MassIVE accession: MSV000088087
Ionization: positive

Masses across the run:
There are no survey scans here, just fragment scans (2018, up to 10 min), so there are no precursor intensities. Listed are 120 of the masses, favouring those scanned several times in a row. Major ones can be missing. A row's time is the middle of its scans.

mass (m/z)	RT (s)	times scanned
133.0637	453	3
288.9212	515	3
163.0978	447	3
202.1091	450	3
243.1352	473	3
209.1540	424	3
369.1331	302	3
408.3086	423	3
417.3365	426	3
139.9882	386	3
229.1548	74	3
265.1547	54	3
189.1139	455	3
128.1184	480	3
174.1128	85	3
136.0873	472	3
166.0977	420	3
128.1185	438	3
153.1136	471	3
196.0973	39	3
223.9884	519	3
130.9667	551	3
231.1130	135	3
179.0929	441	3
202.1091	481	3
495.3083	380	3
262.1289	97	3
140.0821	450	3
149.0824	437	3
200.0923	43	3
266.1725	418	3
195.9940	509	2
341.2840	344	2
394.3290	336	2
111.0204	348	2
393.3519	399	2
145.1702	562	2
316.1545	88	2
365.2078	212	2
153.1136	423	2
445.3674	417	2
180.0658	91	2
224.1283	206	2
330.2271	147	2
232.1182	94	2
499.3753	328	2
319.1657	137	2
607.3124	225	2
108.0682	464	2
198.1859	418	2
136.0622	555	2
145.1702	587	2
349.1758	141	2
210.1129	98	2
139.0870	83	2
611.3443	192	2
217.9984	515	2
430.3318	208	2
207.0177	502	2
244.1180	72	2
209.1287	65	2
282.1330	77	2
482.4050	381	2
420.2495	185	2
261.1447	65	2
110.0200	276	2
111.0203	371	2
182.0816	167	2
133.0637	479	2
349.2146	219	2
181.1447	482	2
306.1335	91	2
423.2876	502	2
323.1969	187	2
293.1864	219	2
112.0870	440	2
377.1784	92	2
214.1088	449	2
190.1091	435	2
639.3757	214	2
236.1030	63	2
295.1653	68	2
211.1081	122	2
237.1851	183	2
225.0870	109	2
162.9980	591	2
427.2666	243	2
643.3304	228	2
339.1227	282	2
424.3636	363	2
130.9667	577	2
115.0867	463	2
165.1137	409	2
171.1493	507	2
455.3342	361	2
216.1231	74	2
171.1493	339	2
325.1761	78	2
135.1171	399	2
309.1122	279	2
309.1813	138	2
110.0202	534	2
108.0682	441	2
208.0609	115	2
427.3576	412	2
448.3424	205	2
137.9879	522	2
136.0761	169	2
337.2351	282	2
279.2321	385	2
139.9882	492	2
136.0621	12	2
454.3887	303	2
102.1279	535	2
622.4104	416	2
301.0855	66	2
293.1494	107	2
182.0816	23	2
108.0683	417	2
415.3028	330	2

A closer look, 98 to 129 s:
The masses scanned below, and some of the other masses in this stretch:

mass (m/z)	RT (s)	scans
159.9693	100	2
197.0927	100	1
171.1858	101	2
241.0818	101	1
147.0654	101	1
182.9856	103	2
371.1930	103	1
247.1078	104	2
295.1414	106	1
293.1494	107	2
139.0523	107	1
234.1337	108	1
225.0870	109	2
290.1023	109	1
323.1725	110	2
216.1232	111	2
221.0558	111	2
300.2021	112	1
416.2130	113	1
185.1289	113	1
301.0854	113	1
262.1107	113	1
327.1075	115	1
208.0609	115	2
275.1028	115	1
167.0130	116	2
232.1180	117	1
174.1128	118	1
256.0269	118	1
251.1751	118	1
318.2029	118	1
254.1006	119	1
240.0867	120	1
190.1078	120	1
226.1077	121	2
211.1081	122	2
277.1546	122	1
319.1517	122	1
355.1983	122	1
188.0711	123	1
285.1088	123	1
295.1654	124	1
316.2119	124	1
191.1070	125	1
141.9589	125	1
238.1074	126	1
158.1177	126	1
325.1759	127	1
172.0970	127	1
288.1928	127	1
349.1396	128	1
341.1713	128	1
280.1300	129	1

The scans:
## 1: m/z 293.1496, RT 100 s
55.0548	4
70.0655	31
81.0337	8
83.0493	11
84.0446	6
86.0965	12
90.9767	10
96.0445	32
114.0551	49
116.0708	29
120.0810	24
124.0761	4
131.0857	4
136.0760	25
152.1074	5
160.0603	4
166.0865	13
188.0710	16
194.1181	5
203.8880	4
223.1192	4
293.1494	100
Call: Tentative composition C15H21N2O4+.
Annotated peaks:
55.0548 = C4H7+
70.0655 = C4H8N+
81.0337 = C5H5O+
83.0493 = C5H7O+
84.0446 = C4H6NO+
86.0965 = C5H12N+
96.0445 = C5H6NO+
114.0551 = C5H8NO2+
116.0708 = C5H10NO2+
120.0810 = C8H10N+
124.0761 = C7H10NO+
131.0857 = C10H11+
136.0760 = C8H10NO+
152.1074 = C9H14NO+
160.0603 = C6H10NO4+
166.0865 = C9H12NO2+
188.0710 = C11H10NO2+
194.1181 = C11H16NO2+ (C4H5NO2 lost)
293.1494 = C15H21N2O4+ precursor

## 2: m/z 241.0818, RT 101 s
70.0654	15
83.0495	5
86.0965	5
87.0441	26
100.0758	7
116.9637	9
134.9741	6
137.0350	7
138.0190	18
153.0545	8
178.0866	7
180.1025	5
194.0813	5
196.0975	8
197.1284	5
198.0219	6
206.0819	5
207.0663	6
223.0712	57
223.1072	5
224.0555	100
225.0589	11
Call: Ion C10H13N2O5+, likely [M+H]+ of C10H12N2O5; structure open.
Annotated peaks:
70.0654 = C4H8N+
83.0495 = C5H7O+
87.0441 = C4H7O2+
100.0758 = C5H10NO+
137.0350 = C6H5N2O2+
138.0190 = C6H4NO3+
153.0545 = C8H9O3+ (C2H4N2O2 lost)
223.0712 = C10H11N2O4+ (H2O lost)
224.0555 = C10H10NO5+ (NH3 lost)

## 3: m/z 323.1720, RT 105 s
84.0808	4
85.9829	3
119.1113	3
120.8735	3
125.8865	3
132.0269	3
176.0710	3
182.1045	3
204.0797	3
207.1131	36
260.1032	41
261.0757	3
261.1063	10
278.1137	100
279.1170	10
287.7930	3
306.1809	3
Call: Neutral losses: C2H7N to 278.1137. Ranked ion formulas (unconfirmed): C15H23N4O4+ 0.25. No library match.

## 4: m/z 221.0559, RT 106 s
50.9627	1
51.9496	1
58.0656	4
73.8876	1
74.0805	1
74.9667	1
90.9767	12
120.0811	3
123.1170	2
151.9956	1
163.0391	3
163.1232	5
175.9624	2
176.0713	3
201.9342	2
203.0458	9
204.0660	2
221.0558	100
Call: Neutral losses: H2O to 203.0458. No formula scored well. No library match.

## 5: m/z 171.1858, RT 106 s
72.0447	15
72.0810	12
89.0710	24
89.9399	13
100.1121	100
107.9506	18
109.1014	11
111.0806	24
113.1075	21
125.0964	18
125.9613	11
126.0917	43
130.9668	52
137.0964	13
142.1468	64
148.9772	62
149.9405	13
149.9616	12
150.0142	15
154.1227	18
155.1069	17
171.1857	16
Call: Ion C10H23N2+, likely [M+H]+ of C10H22N2; structure open. Much of the strong signal is not assigned to this ion.

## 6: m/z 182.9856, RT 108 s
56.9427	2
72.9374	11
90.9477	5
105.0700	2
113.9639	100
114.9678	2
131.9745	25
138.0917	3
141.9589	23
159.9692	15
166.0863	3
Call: Reads as inorganic or metal-containing ion.

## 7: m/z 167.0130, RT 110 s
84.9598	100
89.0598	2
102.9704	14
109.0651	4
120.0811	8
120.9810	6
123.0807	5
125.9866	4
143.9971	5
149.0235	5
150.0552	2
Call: Likely calcium adduct ion: CaC5H7N2O2+.

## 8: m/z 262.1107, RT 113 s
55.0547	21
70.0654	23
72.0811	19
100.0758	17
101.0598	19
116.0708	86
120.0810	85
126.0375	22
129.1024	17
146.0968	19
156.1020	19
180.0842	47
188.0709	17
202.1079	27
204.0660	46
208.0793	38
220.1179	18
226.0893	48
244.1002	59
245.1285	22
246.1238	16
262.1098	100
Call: Neutral losses: H2O to 244.1002, 2 H2O to 226.0893, 3 H2O to 208.0793. Ranked ion formulas (unconfirmed): C11H20NO4S+ 0.89. The first would be C11H19NO4S as [M+H]+. Under C11H20NO4S+: assigned ions: 244.1002 C11H18NO3S+, 226.0893 C11H16NO2S+, 208.0793 C11H14NOS+, 202.1079 C9H16NO4+, 180.0842 C10H14NS+, 156.1020 C8H14NO2+, 146.0968 C10H12N+, 126.0375 C6H8NS+, 120.0810 C8H10N+, 116.0708 C5H10NO2+, 101.0598 C5H9O2+, 100.0758 C5H10NO+, 72.0811 C4H10N+, 70.0654 C4H8N+, 55.0547 C4H7+. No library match.

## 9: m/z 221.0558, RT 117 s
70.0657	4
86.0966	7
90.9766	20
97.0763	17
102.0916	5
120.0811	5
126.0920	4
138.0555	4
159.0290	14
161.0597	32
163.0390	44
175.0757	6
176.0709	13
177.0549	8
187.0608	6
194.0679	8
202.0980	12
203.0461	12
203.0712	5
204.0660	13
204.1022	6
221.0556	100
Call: Tentative composition C10H9N2O4+.

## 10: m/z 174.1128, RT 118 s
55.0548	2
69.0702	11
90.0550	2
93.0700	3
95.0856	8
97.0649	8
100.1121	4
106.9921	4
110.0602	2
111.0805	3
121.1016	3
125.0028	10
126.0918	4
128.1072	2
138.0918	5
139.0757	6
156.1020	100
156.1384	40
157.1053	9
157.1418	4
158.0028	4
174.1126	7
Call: Ion C8H16NO3+, likely [M+H]+ of C8H15NO3; structure open.
Annotated peaks:
69.0702 = C5H9+
95.0856 = C7H11+ (CH5NO3 lost)
97.0649 = C6H9O+ (C2H7NO2 lost)
126.0918 = C7H12NO+ (CH4O2 lost)
138.0918 = C8H12NO+ (2 H2O lost)
139.0757 = C8H11O2+ (H2O + NH3 lost)
156.1020 = C8H14NO2+ (H2O lost)
174.1126 = C8H16NO3+ precursor

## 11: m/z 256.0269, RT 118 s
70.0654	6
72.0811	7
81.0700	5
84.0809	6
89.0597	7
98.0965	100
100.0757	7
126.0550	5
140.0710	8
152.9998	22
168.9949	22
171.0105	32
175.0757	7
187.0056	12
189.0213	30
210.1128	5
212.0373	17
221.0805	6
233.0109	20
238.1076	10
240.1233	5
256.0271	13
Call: Neutral losses: CO2 to 212.0373. By mass alone: 81.0700 C6H9+, 70.0654 C4H8N+. No formula scored well. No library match.

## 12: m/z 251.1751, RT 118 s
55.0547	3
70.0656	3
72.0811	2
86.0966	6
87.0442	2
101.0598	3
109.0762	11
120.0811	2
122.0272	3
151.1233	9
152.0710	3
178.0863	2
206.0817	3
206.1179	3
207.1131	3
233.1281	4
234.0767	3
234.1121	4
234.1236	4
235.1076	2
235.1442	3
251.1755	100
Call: Tentative composition C14H23N2O2+. This scan alone may not settle the call.
Annotated peaks:
55.0547 = C4H7+
70.0656 = C4H8N+
72.0811 = C4H10N+
86.0966 = C5H12N+
87.0442 = C4H7O2+
101.0598 = C5H9O2+
109.0762 = C6H9N2+
120.0811 = C8H10N+
151.1233 = C9H15N2+
152.0710 = C8H10NO2+ (C6H13N lost)
178.0863 = C10H12NO2+ (C4H11N lost)
206.1179 = C12H16NO2+ (C2H7N lost)
207.1131 = C11H15N2O2+ (C3H8 lost)
235.1442 = C13H19N2O2+ (CH4 lost)
251.1755 = C14H23N2O2+ precursor

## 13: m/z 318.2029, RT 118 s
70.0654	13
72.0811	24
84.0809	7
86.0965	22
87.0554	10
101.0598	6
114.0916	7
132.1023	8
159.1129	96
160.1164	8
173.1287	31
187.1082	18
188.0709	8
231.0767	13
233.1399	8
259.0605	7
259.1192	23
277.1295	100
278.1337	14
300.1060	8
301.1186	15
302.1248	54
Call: Ion C14H28N3O5+, likely [M+H]+ of C14H27N3O5; structure open.

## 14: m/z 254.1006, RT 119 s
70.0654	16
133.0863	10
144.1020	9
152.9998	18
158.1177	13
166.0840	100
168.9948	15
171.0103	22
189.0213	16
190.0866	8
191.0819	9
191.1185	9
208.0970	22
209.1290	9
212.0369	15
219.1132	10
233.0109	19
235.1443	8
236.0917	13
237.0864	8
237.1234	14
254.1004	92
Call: Ion formula C10H17NNaO5+; adduct and structure open. Another ion of the same compound would help confirm this.

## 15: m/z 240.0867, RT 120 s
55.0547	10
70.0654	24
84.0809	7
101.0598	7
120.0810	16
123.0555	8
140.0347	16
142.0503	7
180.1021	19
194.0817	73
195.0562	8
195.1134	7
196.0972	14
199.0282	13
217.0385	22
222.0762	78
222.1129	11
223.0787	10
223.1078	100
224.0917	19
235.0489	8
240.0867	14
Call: Ion C11H14NO5+, likely [M+H]+ of C11H13NO5; structure open.
Annotated peaks:
55.0547 = C4H7+
70.0654 = C4H8N+
84.0809 = C5H10N+
101.0598 = C5H9O2+
120.0810 = C8H10N+
140.0347 = C6H6NO3+
142.0503 = C6H8NO3+ (C5H6O2 lost)
194.0817 = C10H12NO3+ (CH2O2 lost)
196.0972 = C10H14NO3+ (CO2 lost)
222.0762 = C11H12NO4+ (H2O lost)
240.0867 = C11H14NO5+ precursor

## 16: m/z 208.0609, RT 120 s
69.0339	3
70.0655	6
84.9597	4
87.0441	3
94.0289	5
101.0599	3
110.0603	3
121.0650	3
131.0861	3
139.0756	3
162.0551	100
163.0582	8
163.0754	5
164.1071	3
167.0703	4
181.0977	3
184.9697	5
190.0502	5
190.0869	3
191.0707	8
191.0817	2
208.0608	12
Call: Ion C10H10NO4+, likely [M+H]+ of C10H9NO4; structure open.
Annotated peaks:
94.0289 = C5H4NO+
162.0551 = C9H8NO2+ (CH2O2 lost)
190.0502 = C10H8NO3+ (H2O lost)
208.0608 = C10H10NO4+ precursor

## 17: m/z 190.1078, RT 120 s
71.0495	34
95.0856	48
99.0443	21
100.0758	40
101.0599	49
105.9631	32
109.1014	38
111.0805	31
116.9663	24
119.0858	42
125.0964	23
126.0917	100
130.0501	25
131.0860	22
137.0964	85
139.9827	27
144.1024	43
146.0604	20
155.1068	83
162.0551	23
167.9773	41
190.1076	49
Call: Tentative composition C8H16NO4+.

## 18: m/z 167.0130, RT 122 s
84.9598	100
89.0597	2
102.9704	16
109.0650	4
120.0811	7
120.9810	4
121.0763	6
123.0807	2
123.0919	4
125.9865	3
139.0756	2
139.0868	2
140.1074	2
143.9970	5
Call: Reads as inorganic or metal-containing ion.

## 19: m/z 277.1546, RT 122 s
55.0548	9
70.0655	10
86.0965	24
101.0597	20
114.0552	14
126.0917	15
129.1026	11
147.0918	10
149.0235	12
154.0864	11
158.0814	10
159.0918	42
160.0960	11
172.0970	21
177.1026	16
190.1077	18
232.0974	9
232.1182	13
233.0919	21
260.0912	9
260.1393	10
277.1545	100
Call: Tentative composition C15H21N2O3+.
Annotated peaks:
55.0548 = C4H7+
70.0655 = C4H8N+
86.0965 = C5H12N+
101.0597 = C5H9O2+
114.0552 = C5H8NO2+
126.0917 = C7H12NO+
129.1026 = C6H13N2O+
147.0918 = C9H11N2+
149.0235 = C8H5O3+
154.0864 = C8H12NO2+
158.0814 = C7H12NO3+
159.0918 = C10H11N2+
172.0970 = C8H14NO3+
177.1026 = C10H13N2O+
232.0974 = C13H14NO3+ (C2H7N lost)
233.0919 = C12H13N2O3+ (C3H8 lost)
277.1545 = C15H21N2O3+ precursor
Chance of each structure for C15H17NO3 [M+NH4]+:
Ilepcimide, O=C(C=Cc1ccc2c(c1)OCO2)N1CCCCC1: 0.10
other: 0.90

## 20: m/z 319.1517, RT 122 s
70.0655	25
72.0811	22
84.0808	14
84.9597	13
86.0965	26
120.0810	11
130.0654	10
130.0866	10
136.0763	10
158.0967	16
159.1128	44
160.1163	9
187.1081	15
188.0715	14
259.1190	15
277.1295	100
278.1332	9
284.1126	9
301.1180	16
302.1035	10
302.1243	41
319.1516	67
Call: Tentative composition C14H19N6O3+. This scan alone may not settle the call.
Annotated peaks:
70.0655 = C4H8N+
72.0811 = C4H10N+
84.0808 = C5H10N+
86.0965 = C5H12N+
120.0810 = C8H10N+
130.0654 = C9H8N+
130.0866 = C6H12NO2+
136.0763 = C8H10NO+
158.0967 = C11H12N+
159.1128 = C7H15N2O2+
187.1081 = C8H15N2O3+
188.0715 = C11H10NO2+
259.1190 = C13H15N4O2+ (CH4N2O lost)
277.1295 = C13H17N4O3+ (CH2N2 lost)
301.1180 = C14H15N5O3+•
302.1243 = C14H16N5O3+ (NH3 lost)
319.1516 = C14H19N6O3+ precursor

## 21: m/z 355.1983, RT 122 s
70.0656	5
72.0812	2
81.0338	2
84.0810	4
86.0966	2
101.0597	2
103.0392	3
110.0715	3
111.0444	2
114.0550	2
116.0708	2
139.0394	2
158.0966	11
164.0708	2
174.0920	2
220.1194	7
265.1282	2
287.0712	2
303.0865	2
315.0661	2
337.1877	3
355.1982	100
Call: Neutral losses: H2O to 337.1877. By mass alone: 158.0966 C11H12N+, 139.0394 C7H7O3+, 116.0708 C5H10NO2+, 114.0550 C5H8NO2+, 111.0444 C6H7O2+, 110.0715 C5H8N3+, 103.0392 C4H7O3+, 101.0597 C5H9O2+, 86.0966 C5H12N+, 84.0810 C5H10N+, 81.0338 C5H5O+, 72.0812 C4H10N+, 70.0656 C4H8N+. Possible markers: 110.0715 (histidine immonium), 86.0966 (leucine or isoleucine immonium), 84.0810 (lysine or pipecolate immonium). No formula scored well. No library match.

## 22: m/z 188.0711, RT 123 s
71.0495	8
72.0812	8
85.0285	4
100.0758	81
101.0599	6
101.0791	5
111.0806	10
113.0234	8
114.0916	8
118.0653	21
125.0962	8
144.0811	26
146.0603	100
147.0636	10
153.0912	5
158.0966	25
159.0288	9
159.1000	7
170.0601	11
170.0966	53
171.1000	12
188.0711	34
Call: Ion formula C11H10NO2+; adduct and structure open. Possibly formed in the source.

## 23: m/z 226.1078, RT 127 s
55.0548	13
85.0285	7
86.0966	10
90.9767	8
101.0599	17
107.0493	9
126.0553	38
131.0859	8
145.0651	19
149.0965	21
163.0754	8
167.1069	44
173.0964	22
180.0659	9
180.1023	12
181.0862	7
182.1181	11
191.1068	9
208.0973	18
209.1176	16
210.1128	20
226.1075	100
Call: Ion C11H16NO4+, likely [M+H]+ of C11H15NO4; structure open.
Annotated peaks:
55.0548 = C4H7+
85.0285 = C4H5O2+
86.0966 = C5H12N+
101.0599 = C5H9O2+
107.0493 = C7H7O+
126.0553 = C6H8NO2+
131.0859 = C10H11+ (CH5NO4 lost)
145.0651 = C10H9O+
149.0965 = C10H13O+ (CH3NO3 lost)
163.0754 = C10H11O2+ (CH5NO2 lost)
167.1069 = C10H15O2+ (CHNO2 lost)
180.0659 = C9H10NO3+ (C2H6O lost)
180.1023 = C10H14NO2+ (CH2O2 lost)
181.0862 = C10H13O3+ (CH3NO lost)
182.1181 = C10H16NO2+ (CO2 lost)
208.0973 = C11H14NO3+ (H2O lost)
226.1075 = C11H16NO4+ precursor

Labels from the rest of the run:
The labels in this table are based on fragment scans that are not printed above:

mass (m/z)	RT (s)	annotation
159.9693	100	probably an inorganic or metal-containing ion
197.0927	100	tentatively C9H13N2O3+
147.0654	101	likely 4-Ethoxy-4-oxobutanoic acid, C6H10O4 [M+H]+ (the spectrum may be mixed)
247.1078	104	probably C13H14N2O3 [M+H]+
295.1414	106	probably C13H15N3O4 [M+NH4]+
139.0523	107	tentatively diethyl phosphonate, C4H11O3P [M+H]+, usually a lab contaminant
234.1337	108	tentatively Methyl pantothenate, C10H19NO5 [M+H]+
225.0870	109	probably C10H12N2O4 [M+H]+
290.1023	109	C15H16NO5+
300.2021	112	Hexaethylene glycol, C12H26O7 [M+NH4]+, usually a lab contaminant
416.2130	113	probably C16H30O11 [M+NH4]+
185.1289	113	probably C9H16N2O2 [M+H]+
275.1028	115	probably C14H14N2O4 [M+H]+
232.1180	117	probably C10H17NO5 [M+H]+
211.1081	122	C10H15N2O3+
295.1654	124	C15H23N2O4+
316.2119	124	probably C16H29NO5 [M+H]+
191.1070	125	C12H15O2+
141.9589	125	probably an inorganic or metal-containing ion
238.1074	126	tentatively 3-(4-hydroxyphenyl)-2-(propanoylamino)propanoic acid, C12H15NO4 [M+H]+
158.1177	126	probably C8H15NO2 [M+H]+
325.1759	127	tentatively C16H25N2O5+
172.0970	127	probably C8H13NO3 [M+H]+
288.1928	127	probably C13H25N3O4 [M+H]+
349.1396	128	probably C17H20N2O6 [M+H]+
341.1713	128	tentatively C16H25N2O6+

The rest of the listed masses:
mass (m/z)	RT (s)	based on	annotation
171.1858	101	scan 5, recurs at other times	probably C10H22N2 [M+H]+ (the spectrum may be mixed) (perhaps background, or a peak's tail)
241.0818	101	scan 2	probably C10H12N2O5 [M+H]+
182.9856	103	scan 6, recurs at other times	probably an inorganic or metal-containing ion (perhaps background, or a peak's tail)
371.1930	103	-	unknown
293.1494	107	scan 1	tentatively C15H21N2O4+
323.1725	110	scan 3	unknown
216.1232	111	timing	probably [M+H-H2O]+ of the molecule that gives 234.1337 (tentatively Methyl pantothenate)
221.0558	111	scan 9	tentatively C10H9N2O4+
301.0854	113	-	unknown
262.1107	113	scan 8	unknown
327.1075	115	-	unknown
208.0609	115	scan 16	probably C10H9NO4 [M+H]+
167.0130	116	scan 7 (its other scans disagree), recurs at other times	probably a calcium adduct ion (perhaps background, or a peak's tail)
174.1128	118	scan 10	probably C8H15NO3 [M+H]+
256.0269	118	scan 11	unknown
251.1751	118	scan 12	tentatively C14H23N2O2+
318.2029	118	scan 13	probably C14H27N3O5 [M+H]+
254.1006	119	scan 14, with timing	probably [M+Na]+ of the molecule that gives 232.1180 (C10H17NO5)
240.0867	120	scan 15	probably C11H13NO5 [M+H]+
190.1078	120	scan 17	tentatively C8H16NO4+
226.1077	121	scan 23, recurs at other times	probably C11H15NO4 [M+H]+ (perhaps background, or a peak's tail)
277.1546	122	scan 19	tentatively C15H21N2O3+
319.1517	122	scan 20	tentatively C14H19N6O3+
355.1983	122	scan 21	unknown
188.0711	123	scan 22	probably C11H10NO2+
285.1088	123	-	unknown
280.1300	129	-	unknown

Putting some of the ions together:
- At 108 s, 2 masses probably come from one molecule, tentatively Methyl pantothenate (C10H19NO5): 234.1337 [M+H]+ and 216.1232 [M+H-H2O]+.
- At 117 s, 2 masses probably come from one molecule, C10H17NO5: 232.1180 [M+H]+ and 254.1006 [M+Na]+.